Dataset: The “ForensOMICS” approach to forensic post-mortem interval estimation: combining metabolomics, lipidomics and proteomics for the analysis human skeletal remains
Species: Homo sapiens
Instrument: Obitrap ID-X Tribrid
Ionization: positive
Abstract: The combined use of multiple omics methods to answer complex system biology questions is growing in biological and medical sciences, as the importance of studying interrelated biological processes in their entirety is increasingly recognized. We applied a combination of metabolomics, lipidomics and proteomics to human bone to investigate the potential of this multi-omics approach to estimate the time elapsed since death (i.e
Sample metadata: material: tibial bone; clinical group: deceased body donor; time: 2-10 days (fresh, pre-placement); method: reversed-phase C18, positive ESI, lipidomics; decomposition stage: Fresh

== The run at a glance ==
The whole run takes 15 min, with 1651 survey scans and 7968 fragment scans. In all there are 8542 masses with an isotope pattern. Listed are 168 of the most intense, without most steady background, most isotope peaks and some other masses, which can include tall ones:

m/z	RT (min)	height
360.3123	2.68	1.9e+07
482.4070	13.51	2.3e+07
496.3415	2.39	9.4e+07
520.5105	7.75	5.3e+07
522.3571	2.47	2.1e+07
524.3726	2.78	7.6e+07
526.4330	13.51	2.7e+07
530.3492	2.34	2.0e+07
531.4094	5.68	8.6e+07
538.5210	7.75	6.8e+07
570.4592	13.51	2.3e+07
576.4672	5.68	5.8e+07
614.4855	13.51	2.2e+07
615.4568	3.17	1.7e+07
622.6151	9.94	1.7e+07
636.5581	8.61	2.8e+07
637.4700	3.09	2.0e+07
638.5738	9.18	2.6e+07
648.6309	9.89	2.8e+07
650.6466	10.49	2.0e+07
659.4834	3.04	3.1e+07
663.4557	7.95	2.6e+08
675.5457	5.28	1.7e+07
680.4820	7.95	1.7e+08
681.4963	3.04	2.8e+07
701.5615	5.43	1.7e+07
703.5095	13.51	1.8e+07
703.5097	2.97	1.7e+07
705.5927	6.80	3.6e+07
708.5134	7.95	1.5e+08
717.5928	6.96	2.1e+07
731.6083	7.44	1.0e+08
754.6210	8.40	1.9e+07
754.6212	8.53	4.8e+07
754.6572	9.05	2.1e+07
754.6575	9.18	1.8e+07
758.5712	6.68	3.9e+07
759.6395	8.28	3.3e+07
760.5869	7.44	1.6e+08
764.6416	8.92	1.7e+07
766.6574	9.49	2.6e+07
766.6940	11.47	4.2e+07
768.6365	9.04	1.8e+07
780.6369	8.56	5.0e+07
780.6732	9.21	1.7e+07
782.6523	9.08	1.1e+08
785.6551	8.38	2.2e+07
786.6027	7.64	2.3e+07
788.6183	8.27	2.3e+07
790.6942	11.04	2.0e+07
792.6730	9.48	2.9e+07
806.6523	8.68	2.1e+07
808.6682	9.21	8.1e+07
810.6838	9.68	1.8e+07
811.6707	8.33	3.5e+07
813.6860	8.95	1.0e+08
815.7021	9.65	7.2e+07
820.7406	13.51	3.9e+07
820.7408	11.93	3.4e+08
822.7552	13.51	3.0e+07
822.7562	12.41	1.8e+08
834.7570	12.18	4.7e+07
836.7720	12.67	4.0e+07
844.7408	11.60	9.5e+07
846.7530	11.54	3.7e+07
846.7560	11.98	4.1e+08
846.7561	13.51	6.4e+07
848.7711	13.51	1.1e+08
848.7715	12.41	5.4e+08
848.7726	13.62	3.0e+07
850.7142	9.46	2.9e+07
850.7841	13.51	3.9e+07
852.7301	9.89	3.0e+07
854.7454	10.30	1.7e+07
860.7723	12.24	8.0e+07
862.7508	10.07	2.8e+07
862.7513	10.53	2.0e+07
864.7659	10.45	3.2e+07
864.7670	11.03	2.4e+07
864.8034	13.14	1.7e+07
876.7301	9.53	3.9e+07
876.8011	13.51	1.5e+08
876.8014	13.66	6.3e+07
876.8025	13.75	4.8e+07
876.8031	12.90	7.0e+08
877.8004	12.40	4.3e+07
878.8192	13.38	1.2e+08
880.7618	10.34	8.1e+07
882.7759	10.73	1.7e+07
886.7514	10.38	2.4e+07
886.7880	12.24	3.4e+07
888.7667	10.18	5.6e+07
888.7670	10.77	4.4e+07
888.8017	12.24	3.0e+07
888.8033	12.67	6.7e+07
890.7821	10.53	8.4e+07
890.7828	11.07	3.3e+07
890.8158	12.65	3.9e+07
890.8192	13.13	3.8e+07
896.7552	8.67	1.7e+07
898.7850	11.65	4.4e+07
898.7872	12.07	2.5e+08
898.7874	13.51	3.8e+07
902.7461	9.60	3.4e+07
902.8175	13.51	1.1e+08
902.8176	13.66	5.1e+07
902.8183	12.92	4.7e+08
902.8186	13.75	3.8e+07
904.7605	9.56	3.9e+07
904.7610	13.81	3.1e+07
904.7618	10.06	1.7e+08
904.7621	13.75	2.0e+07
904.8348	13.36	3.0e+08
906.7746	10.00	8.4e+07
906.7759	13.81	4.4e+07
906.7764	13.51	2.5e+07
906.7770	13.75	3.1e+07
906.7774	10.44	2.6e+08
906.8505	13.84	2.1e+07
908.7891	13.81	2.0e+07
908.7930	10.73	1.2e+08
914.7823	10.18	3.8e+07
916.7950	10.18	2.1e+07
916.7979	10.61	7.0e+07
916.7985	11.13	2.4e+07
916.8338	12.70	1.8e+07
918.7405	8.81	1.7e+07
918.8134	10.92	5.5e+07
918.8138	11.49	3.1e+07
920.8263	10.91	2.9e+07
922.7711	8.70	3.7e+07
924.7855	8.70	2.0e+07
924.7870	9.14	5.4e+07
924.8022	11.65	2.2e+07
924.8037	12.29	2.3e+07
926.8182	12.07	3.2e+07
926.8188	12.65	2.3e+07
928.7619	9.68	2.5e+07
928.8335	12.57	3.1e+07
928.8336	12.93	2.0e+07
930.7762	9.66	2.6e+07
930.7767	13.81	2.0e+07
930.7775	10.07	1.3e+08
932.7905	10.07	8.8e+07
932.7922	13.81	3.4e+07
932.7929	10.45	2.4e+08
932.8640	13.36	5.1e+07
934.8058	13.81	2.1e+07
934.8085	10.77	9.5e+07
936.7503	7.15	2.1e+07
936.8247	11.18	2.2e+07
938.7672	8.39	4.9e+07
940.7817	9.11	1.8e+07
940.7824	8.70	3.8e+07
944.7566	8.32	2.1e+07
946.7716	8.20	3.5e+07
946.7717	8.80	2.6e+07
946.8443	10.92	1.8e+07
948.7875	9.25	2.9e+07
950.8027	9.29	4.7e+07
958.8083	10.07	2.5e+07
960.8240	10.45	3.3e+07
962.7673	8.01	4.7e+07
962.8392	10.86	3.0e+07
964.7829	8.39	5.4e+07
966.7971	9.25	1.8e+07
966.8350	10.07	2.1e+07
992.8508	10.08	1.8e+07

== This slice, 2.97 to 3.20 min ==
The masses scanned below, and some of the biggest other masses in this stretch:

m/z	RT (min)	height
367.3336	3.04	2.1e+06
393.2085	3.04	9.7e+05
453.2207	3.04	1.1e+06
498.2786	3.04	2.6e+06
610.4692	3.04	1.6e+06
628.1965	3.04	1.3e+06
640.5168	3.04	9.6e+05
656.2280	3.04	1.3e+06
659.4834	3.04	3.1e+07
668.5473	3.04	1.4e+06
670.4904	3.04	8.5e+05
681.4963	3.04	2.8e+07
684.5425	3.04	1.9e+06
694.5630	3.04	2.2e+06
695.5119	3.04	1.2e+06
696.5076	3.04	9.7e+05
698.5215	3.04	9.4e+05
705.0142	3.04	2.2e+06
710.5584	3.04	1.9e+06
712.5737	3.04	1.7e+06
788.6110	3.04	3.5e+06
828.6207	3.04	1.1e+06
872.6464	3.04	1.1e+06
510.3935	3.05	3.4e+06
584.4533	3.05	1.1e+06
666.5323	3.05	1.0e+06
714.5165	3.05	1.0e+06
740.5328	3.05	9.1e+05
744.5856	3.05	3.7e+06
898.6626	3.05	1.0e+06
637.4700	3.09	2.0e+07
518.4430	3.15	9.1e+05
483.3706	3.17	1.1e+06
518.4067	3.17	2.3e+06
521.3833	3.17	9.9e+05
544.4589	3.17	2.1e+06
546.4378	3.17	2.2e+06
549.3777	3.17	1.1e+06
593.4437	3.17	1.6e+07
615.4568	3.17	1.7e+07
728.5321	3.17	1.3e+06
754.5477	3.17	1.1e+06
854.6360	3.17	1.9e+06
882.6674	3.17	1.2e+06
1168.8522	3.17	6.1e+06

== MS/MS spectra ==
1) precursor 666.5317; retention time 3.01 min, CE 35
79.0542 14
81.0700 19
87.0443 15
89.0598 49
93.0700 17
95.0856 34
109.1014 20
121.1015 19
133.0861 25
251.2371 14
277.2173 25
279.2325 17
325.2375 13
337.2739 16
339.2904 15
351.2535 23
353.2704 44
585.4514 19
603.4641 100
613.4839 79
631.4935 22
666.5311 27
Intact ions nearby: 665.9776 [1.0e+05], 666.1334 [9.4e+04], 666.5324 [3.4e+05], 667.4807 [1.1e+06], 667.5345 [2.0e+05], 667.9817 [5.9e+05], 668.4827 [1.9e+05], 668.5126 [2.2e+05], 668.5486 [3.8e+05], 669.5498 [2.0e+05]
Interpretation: Ion formula probably C39H72NO7+.
Peak formulas, by exact mass: 79.0542: C6H7+; 81.0700: C6H9+; 87.0443: C4H7O2+; 93.0700: C7H9+; 95.0856: C7H11+; 109.1014: C8H13+; 251.2371: C17H31O+; 277.2173: C18H29O2+; 279.2325: C18H31O2+; 325.2375: C19H33O4+; 337.2739: C21H37O3+; 339.2904: C21H39O3+; 351.2535: C21H35O4+; 353.2704: C21H37O4+; 585.4514: C37H61O5+; 603.4641: C37H63O6+; 613.4839: C39H65O5+; 631.4935: C39H67O6+; 666.5311: precursor

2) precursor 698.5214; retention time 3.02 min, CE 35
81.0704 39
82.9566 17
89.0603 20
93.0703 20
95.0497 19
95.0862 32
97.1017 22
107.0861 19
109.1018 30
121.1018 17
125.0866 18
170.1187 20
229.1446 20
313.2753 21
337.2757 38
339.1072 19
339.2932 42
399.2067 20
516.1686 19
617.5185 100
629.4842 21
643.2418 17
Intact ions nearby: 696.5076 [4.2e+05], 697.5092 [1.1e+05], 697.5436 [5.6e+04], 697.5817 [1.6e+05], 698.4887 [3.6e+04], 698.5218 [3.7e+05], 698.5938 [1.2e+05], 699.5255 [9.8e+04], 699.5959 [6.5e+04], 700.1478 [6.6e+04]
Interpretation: Ion formula probably C36H74NO11+. What was isolated is the M+2 isotope of that ion.

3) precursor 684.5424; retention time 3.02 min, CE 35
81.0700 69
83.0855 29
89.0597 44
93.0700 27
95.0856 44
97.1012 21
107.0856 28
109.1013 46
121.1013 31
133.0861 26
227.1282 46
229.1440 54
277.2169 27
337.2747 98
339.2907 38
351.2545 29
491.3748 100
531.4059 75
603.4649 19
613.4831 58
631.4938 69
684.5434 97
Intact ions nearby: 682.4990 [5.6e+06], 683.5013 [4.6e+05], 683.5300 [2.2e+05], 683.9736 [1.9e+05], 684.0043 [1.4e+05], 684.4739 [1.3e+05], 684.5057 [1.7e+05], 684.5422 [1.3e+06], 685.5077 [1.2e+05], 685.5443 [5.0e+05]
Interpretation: Ion formula probably C39H74NO8+. A better scan would help confirm this.
Peak formulas, by exact mass: 81.0700: C6H9+; 83.0855: C6H11+; 93.0700: C7H9+; 95.0856: C7H11+; 97.1012: C7H13+; 107.0856: C8H11+; 109.1013: C8H13+; 227.1282: C12H19O4+; 229.1440: C12H21O4+; 277.2169: C18H29O2+; 337.2747: C21H37O3+; 339.2907: C21H39O3+; 351.2545: C21H35O4+; 603.4649: C37H63O6+; 613.4831: C39H65O5+; 631.4938: C39H67O6+; 684.5434: precursor

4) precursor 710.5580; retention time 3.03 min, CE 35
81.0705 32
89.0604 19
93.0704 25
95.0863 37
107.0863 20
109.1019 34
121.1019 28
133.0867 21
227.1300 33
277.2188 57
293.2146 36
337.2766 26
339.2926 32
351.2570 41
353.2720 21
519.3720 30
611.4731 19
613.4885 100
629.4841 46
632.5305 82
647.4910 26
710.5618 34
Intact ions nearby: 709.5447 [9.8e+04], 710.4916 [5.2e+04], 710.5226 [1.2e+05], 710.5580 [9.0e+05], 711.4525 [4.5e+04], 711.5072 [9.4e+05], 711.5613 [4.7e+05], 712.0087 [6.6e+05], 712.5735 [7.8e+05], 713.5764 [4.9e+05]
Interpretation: Ion formula probably C41H76NO8+. A better scan would help confirm this.
Peak formulas, by exact mass: 81.0705: C6H9+; 93.0704: C7H9+; 95.0863: C7H11+; 107.0863: C8H11+; 109.1019: C8H13+; 227.1300: C15H17NO+•; 293.2146: C21H27N+•; 337.2766: C24H35N+•; 339.2926: C24H37N+•; 351.2570: C24H33NO+•; 353.2720: C24H35NO+•; 647.4910: C39H67O7+; 710.5618: precursor

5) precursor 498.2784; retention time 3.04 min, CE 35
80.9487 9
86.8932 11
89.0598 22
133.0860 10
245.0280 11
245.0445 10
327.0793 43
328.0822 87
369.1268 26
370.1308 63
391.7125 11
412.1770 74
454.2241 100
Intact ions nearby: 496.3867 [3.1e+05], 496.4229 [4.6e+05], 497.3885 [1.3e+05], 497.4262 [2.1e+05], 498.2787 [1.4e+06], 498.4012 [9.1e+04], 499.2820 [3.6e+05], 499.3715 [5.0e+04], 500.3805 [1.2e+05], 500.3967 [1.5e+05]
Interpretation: Fragments with one fitting formula: 133.0860 C6H13O3+, 89.0598 C4H9O2+. Possible markers: 89.0598 (polyethylene glycol unit).

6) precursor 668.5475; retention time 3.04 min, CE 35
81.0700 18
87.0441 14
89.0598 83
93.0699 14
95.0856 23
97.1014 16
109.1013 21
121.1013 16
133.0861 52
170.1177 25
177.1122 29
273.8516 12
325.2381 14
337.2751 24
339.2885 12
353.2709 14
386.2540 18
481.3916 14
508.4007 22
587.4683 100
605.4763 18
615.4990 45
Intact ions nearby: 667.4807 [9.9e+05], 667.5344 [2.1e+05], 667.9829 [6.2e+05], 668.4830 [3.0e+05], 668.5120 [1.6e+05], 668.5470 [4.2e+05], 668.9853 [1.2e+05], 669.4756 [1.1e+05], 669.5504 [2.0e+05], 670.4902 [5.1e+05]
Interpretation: Ion formula probably C39H74NO7+. The spectrum may be mixed.
Peak formulas, by exact mass: 81.0700: C6H9+; 87.0441: C4H7O2+; 93.0699: C7H9+; 95.0856: C7H11+; 97.1014: C7H13+; 109.1013: C8H13+; 170.1177: C9H16NO2+; 325.2381: C19H33O4+; 337.2751: C21H37O3+; 339.2885: C21H39O3+; 353.2709: C24H35NO+•; 386.2540: C20H36NO6+; 508.4007: C30H54NO5+; 587.4683: C37H63O5+; 605.4763: C37H65O6+; 615.4990: C39H67O5+

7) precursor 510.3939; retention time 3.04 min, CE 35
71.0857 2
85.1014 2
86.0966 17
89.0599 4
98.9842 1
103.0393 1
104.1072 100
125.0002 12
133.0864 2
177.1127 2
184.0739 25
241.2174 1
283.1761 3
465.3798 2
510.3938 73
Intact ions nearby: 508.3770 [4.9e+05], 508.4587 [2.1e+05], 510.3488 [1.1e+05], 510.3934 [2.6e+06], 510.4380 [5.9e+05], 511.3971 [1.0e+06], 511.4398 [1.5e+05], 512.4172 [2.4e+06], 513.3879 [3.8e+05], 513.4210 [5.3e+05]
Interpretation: Probably LPC O-18:0, C26H56NO6P, as [M+H]+.
Peak formulas, by exact mass: 86.0966: C5H12N+; 104.1072: C5H14NO+; 125.0002: C2H6O4P+; 184.0739: C5H15NO4P+; 510.3938: precursor

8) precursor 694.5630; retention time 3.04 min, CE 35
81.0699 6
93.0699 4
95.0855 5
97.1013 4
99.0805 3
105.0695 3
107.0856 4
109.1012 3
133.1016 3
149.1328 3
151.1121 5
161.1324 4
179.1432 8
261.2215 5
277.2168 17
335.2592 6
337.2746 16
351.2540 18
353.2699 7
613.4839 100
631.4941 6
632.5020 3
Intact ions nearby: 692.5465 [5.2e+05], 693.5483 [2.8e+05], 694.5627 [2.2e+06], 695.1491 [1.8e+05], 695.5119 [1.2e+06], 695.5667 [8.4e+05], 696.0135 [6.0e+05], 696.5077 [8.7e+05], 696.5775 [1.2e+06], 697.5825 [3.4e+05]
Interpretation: Ion formula probably C41H76NO7+.
Peak formulas, by exact mass: 81.0699: C6H9+; 93.0699: C7H9+; 95.0855: C7H11+; 107.0856: C8H11+; 151.1121: C10H15O+; 179.1432: C12H19O+; 261.2215: C18H29O+; 277.2168: C18H29O2+; 335.2592: C21H35O3+; 337.2746: C21H37O3+; 351.2540: C21H35O4+; 353.2699: C21H37O4+; 613.4839: C39H65O5+; 631.4941: C39H67O6+

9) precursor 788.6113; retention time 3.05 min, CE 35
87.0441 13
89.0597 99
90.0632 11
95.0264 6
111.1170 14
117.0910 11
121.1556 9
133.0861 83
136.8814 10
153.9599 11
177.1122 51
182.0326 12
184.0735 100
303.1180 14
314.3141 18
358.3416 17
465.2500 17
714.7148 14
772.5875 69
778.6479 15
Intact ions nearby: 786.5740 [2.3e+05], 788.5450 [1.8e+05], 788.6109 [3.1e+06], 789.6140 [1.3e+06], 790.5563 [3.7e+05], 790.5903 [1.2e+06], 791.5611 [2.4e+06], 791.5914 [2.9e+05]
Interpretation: Fragments with one fitting formula: 133.0861 C6H13O3+, 117.0910 C6H13O2+, 111.1170 C8H15+, 89.0597 C4H9O2+, 87.0441 C4H7O2+. Possible markers: 133.0861 (polyethylene glycol unit), 89.0597 (polyethylene glycol unit).

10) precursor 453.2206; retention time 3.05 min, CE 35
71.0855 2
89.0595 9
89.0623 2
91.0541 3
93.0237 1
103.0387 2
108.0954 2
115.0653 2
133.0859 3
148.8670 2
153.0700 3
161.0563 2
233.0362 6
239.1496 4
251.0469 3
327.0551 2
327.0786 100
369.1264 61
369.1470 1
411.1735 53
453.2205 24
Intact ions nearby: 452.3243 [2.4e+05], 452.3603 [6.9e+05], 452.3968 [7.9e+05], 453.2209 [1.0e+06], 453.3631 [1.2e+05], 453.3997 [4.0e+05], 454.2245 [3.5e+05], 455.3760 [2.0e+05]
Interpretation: Likely formula C27H33O4P ([M+H]+, ion C27H34O4P+).
Peak formulas, by exact mass: 233.0362: C12H10O3P+; 327.0786: C18H16O4P+; 369.1264: C21H22O4P+; 411.1735: C24H28O4P+; 453.2205: precursor
Structure candidates for C27H33O4P [M+H]+, most likely first: 23% Tris(4-isopropylphenyl) phosphate, CC(C)c1ccc(OP(=O)(Oc2ccc(C(C)C)cc2)Oc2ccc(C(C)C)cc2)cc1; 11% Tris(2-isopropylphenyl) phosphate, CC(C)c1ccccc1OP(=O)(Oc1ccccc1C(C)C)Oc1ccccc1C(C)C; 66% other

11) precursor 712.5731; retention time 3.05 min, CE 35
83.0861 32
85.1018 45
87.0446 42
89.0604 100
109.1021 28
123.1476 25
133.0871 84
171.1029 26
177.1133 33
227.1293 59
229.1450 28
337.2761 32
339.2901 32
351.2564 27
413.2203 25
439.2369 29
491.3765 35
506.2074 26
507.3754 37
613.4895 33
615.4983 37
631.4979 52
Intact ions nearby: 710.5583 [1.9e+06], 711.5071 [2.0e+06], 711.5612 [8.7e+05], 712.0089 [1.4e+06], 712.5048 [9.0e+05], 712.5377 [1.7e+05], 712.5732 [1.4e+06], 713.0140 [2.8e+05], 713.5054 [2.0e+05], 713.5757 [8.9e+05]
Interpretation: Ion formula probably C41H78NO8+. A better scan would help confirm this. The spectrum may be mixed.
Peak formulas, by exact mass: 83.0861: C6H11+; 85.1018: C6H13+; 87.0446: C4H7O2+; 109.1021: C8H13+; 337.2761: C24H35N+•; 339.2901: C21H39O3+; 351.2564: C24H33NO+•; 615.4983: C39H67O5+

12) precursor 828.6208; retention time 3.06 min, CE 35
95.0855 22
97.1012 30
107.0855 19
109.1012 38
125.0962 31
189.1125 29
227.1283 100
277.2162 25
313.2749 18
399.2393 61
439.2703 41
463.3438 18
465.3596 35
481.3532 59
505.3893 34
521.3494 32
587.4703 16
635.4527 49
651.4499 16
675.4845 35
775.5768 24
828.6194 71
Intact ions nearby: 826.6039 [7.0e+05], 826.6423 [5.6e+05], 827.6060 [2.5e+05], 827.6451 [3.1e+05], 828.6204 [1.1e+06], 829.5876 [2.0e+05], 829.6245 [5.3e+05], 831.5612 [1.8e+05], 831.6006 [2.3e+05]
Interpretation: Ion formula probably C46H86NO11+.
Peak formulas, by exact mass: 95.0855: C7H11+; 97.1012: C7H13+; 107.0855: C8H11+; 109.1012: C8H13+; 125.0962: C8H13O+; 189.1125: C9H17O4+; 227.1283: C12H19O4+; 277.2162: C18H29O2+; 313.2749: C19H37O3+; 399.2393: C21H35O7+; 439.2703: C24H39O7+; 463.3438: C28H47O5+; 465.3596: C28H49O5+; 481.3532: C28H49O6+; 505.3893: C31H53O5+; 828.6194: precursor

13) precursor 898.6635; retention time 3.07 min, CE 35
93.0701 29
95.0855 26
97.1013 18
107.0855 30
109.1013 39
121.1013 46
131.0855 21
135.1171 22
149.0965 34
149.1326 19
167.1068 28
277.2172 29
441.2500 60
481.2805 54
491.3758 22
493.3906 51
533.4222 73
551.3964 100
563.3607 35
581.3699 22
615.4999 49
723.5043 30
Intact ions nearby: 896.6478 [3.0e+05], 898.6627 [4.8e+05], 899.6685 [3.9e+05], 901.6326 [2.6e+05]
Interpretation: Fragments with one fitting formula: 149.1326 C11H17+, 149.0965 C10H13O+, 131.0855 C10H11+, 109.1013 C8H13+, 107.0855 C8H11+, 97.1013 C7H13+, 95.0855 C7H11+, 93.0701 C7H9+.

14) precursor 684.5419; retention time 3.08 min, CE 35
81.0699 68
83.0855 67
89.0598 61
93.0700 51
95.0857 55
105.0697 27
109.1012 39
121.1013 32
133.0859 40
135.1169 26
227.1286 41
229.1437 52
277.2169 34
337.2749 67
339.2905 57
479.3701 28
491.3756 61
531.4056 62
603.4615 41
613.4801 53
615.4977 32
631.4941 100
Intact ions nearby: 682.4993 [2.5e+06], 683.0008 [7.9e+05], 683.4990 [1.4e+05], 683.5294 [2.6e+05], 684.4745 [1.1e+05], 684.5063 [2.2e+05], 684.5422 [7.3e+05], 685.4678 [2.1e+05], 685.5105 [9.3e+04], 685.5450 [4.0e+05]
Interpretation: Ion formula probably C39H74NO8+. A better scan would help confirm this.
Peak formulas, by exact mass: 81.0699: C6H9+; 83.0855: C6H11+; 93.0700: C7H9+; 95.0857: C7H11+; 105.0697: C8H9+; 109.1012: C8H13+; 227.1286: C12H19O4+; 229.1437: C12H21O4+; 277.2169: C18H29O2+; 337.2749: C21H37O3+; 339.2905: C21H39O3+; 603.4615: C37H63O6+; 631.4941: C39H67O6+

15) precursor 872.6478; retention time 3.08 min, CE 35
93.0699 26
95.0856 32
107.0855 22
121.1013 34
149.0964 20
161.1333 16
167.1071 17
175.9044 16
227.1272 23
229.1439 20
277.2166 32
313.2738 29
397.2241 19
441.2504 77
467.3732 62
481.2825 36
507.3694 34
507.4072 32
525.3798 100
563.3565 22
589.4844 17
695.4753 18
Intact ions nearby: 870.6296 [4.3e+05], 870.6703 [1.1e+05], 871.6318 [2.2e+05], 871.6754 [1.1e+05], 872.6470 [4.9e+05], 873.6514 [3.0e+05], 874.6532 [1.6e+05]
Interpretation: Fragments with one fitting formula: 167.1071 C10H15O2+, 149.0964 C10H13O+, 107.0855 C8H11+, 95.0856 C7H11+, 93.0699 C7H9+.

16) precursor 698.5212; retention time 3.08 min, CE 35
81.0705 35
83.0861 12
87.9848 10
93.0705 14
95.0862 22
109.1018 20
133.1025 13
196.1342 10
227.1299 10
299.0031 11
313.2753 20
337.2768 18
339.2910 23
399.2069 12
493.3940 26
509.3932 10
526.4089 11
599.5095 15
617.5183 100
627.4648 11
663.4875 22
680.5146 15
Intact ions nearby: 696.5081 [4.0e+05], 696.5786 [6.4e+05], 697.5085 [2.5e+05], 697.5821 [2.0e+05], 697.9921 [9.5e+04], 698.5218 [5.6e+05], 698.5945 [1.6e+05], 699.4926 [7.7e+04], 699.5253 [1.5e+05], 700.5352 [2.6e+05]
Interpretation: Fragments with one fitting formula: 109.1018 C8H13+, 95.0862 C7H11+, 93.0705 C7H9+, 83.0861 C6H11+, 81.0705 C6H9+.

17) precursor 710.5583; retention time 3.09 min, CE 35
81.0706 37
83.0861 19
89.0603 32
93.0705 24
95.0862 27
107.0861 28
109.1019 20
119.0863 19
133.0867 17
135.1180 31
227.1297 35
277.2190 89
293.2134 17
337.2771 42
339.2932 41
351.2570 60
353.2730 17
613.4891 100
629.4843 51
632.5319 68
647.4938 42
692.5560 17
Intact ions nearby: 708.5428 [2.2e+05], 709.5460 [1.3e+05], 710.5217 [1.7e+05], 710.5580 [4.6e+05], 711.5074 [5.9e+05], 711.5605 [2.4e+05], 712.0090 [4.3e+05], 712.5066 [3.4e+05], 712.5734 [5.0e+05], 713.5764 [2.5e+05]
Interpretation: Ion formula probably C41H76NO8+. A better scan would help confirm this.
Peak formulas, by exact mass: 81.0706: C6H9+; 83.0861: C6H11+; 93.0705: C7H9+; 95.0862: C7H11+; 107.0861: C8H11+; 109.1019: C8H13+; 119.0863: C9H11+; 227.1297: C15H17NO+•; 293.2134: C21H27N+•; 337.2771: C24H35N+•; 339.2932: C24H37N+•; 351.2570: C24H33NO+•; 353.2730: C24H35NO+•

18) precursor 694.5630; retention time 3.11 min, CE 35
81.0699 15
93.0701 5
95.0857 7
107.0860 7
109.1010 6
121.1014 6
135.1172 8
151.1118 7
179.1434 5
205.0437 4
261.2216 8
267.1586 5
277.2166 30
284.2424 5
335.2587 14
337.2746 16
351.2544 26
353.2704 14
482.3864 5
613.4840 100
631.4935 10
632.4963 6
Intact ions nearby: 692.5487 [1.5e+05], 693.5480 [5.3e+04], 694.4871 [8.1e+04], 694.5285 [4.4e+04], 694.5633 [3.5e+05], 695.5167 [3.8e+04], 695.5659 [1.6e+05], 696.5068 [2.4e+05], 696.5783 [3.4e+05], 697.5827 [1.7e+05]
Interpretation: Ion formula probably C41H76NO7+.
Peak formulas, by exact mass: 81.0699: C6H9+; 93.0701: C7H9+; 95.0857: C7H11+; 107.0860: C8H11+; 109.1010: C8H13+; 151.1118: C10H15O+; 179.1434: C12H19O+; 261.2216: C18H29O+; 267.1586: C15H23O4+; 277.2166: C18H29O2+; 335.2587: C21H35O3+; 337.2746: C21H37O3+; 351.2544: C21H35O4+; 353.2704: C21H37O4+; 482.3864: C28H52NO5+; 613.4840: C39H65O5+; 631.4935: C39H67O6+

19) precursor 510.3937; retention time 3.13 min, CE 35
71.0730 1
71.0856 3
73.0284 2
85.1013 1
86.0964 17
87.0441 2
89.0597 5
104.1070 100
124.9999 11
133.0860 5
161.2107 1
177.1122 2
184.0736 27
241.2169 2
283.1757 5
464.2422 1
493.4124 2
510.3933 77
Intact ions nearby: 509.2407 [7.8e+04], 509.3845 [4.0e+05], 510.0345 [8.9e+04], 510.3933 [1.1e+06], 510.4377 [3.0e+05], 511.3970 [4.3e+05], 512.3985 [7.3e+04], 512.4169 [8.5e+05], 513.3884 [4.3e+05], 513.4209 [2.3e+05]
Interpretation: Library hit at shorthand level: LPC O-18:0 | C26H56NO6P | [M+H]+. Branching and the place of the chain on the backbone are not determined. Class: ether lysophosphatidylcholine.
Peak formulas, by exact mass: 71.0856: C5H11+; 85.1013: C6H13+; 86.0964: C5H12N+; 104.1070: C5H14NO+; 124.9999: C2H6O4P+; 184.0736: C5H15NO4P+; 510.3933: precursor

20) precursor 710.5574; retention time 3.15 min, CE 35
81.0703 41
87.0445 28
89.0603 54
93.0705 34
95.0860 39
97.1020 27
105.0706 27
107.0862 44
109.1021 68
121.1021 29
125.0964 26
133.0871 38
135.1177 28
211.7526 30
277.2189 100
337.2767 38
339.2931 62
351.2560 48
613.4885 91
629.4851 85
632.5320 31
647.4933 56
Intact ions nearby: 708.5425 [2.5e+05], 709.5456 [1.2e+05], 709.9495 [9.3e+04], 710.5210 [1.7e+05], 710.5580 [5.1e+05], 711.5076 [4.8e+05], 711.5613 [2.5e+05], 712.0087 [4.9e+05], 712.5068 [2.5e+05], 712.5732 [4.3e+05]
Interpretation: Ion formula probably C41H76NO8+. A better scan would help confirm this.
Peak formulas, by exact mass: 81.0703: C6H9+; 87.0445: C4H7O2+; 93.0705: C7H9+; 95.0860: C7H11+; 97.1020: C7H13+; 105.0706: C8H9+; 107.0862: C8H11+; 109.1021: C8H13+; 125.0964: C8H13O+; 337.2767: C24H35N+•; 339.2931: C24H37N+•; 351.2560: C24H33NO+•

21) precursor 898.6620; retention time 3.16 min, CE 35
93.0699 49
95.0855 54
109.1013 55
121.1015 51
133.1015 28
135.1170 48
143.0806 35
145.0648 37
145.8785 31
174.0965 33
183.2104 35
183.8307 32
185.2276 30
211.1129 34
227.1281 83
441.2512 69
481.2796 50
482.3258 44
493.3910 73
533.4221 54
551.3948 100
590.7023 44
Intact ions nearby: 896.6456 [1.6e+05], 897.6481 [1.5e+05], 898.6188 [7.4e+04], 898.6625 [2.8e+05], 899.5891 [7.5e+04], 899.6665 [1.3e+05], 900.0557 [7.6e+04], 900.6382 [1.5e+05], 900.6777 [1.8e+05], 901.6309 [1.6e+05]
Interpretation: Fragments with one fitting formula: 133.1015 C10H13+, 109.1013 C8H13+, 95.0855 C7H11+, 93.0699 C7H9+.

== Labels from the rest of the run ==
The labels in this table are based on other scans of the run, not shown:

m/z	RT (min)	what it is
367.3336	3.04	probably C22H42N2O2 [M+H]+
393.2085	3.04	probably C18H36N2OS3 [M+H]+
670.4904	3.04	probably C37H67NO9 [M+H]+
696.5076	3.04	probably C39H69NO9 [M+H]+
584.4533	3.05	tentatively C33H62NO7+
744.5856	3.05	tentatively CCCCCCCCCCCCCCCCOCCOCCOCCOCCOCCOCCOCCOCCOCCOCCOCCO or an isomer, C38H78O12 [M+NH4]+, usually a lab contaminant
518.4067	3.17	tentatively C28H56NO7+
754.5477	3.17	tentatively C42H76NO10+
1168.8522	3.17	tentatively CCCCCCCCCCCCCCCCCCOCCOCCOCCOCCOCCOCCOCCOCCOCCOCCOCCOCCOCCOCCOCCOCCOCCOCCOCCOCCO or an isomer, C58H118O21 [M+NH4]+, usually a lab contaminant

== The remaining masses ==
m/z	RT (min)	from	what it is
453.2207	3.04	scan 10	probably C27H33O4P [M+H]+
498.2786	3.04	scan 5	not assigned
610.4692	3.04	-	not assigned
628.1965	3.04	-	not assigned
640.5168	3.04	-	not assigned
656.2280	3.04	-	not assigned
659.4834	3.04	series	probably a PEG-type polymer or detergent, one of a series 44.026 Da apart in neutral mass
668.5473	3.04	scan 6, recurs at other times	tentatively C39H74NO7+ (the spectrum may be mixed) (perhaps background, or a peak's tail)
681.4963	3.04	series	probably a PEG-type polymer or detergent, one of a series 44.026 Da apart in neutral mass
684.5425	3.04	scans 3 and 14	tentatively C39H74NO8+
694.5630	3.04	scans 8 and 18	tentatively C41H76NO7+
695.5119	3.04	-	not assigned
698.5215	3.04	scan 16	not assigned
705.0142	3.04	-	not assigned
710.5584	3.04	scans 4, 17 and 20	tentatively C41H76NO8+
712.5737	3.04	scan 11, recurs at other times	tentatively C41H78NO8+ (the spectrum may be mixed) (perhaps background, or a peak's tail)
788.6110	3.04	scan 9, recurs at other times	not assigned (perhaps background, or a peak's tail)
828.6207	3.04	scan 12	tentatively C46H86NO11+
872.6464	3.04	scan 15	not assigned
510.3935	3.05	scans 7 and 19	likely LPC O-18:0, C26H56NO6P [M+H]+
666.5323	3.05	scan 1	tentatively C39H72NO7+
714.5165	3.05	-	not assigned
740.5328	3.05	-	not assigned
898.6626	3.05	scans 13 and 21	not assigned
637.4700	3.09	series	probably a PEG-type polymer or detergent, one of a series 44.026 Da apart in neutral mass
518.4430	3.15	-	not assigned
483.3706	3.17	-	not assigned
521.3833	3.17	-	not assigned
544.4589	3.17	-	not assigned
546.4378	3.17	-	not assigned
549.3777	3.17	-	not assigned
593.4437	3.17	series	probably a PEG-type polymer or detergent, one of a series 44.026 Da apart in neutral mass
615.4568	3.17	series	probably a PEG-type polymer or detergent, one of a series 44.026 Da apart in neutral mass
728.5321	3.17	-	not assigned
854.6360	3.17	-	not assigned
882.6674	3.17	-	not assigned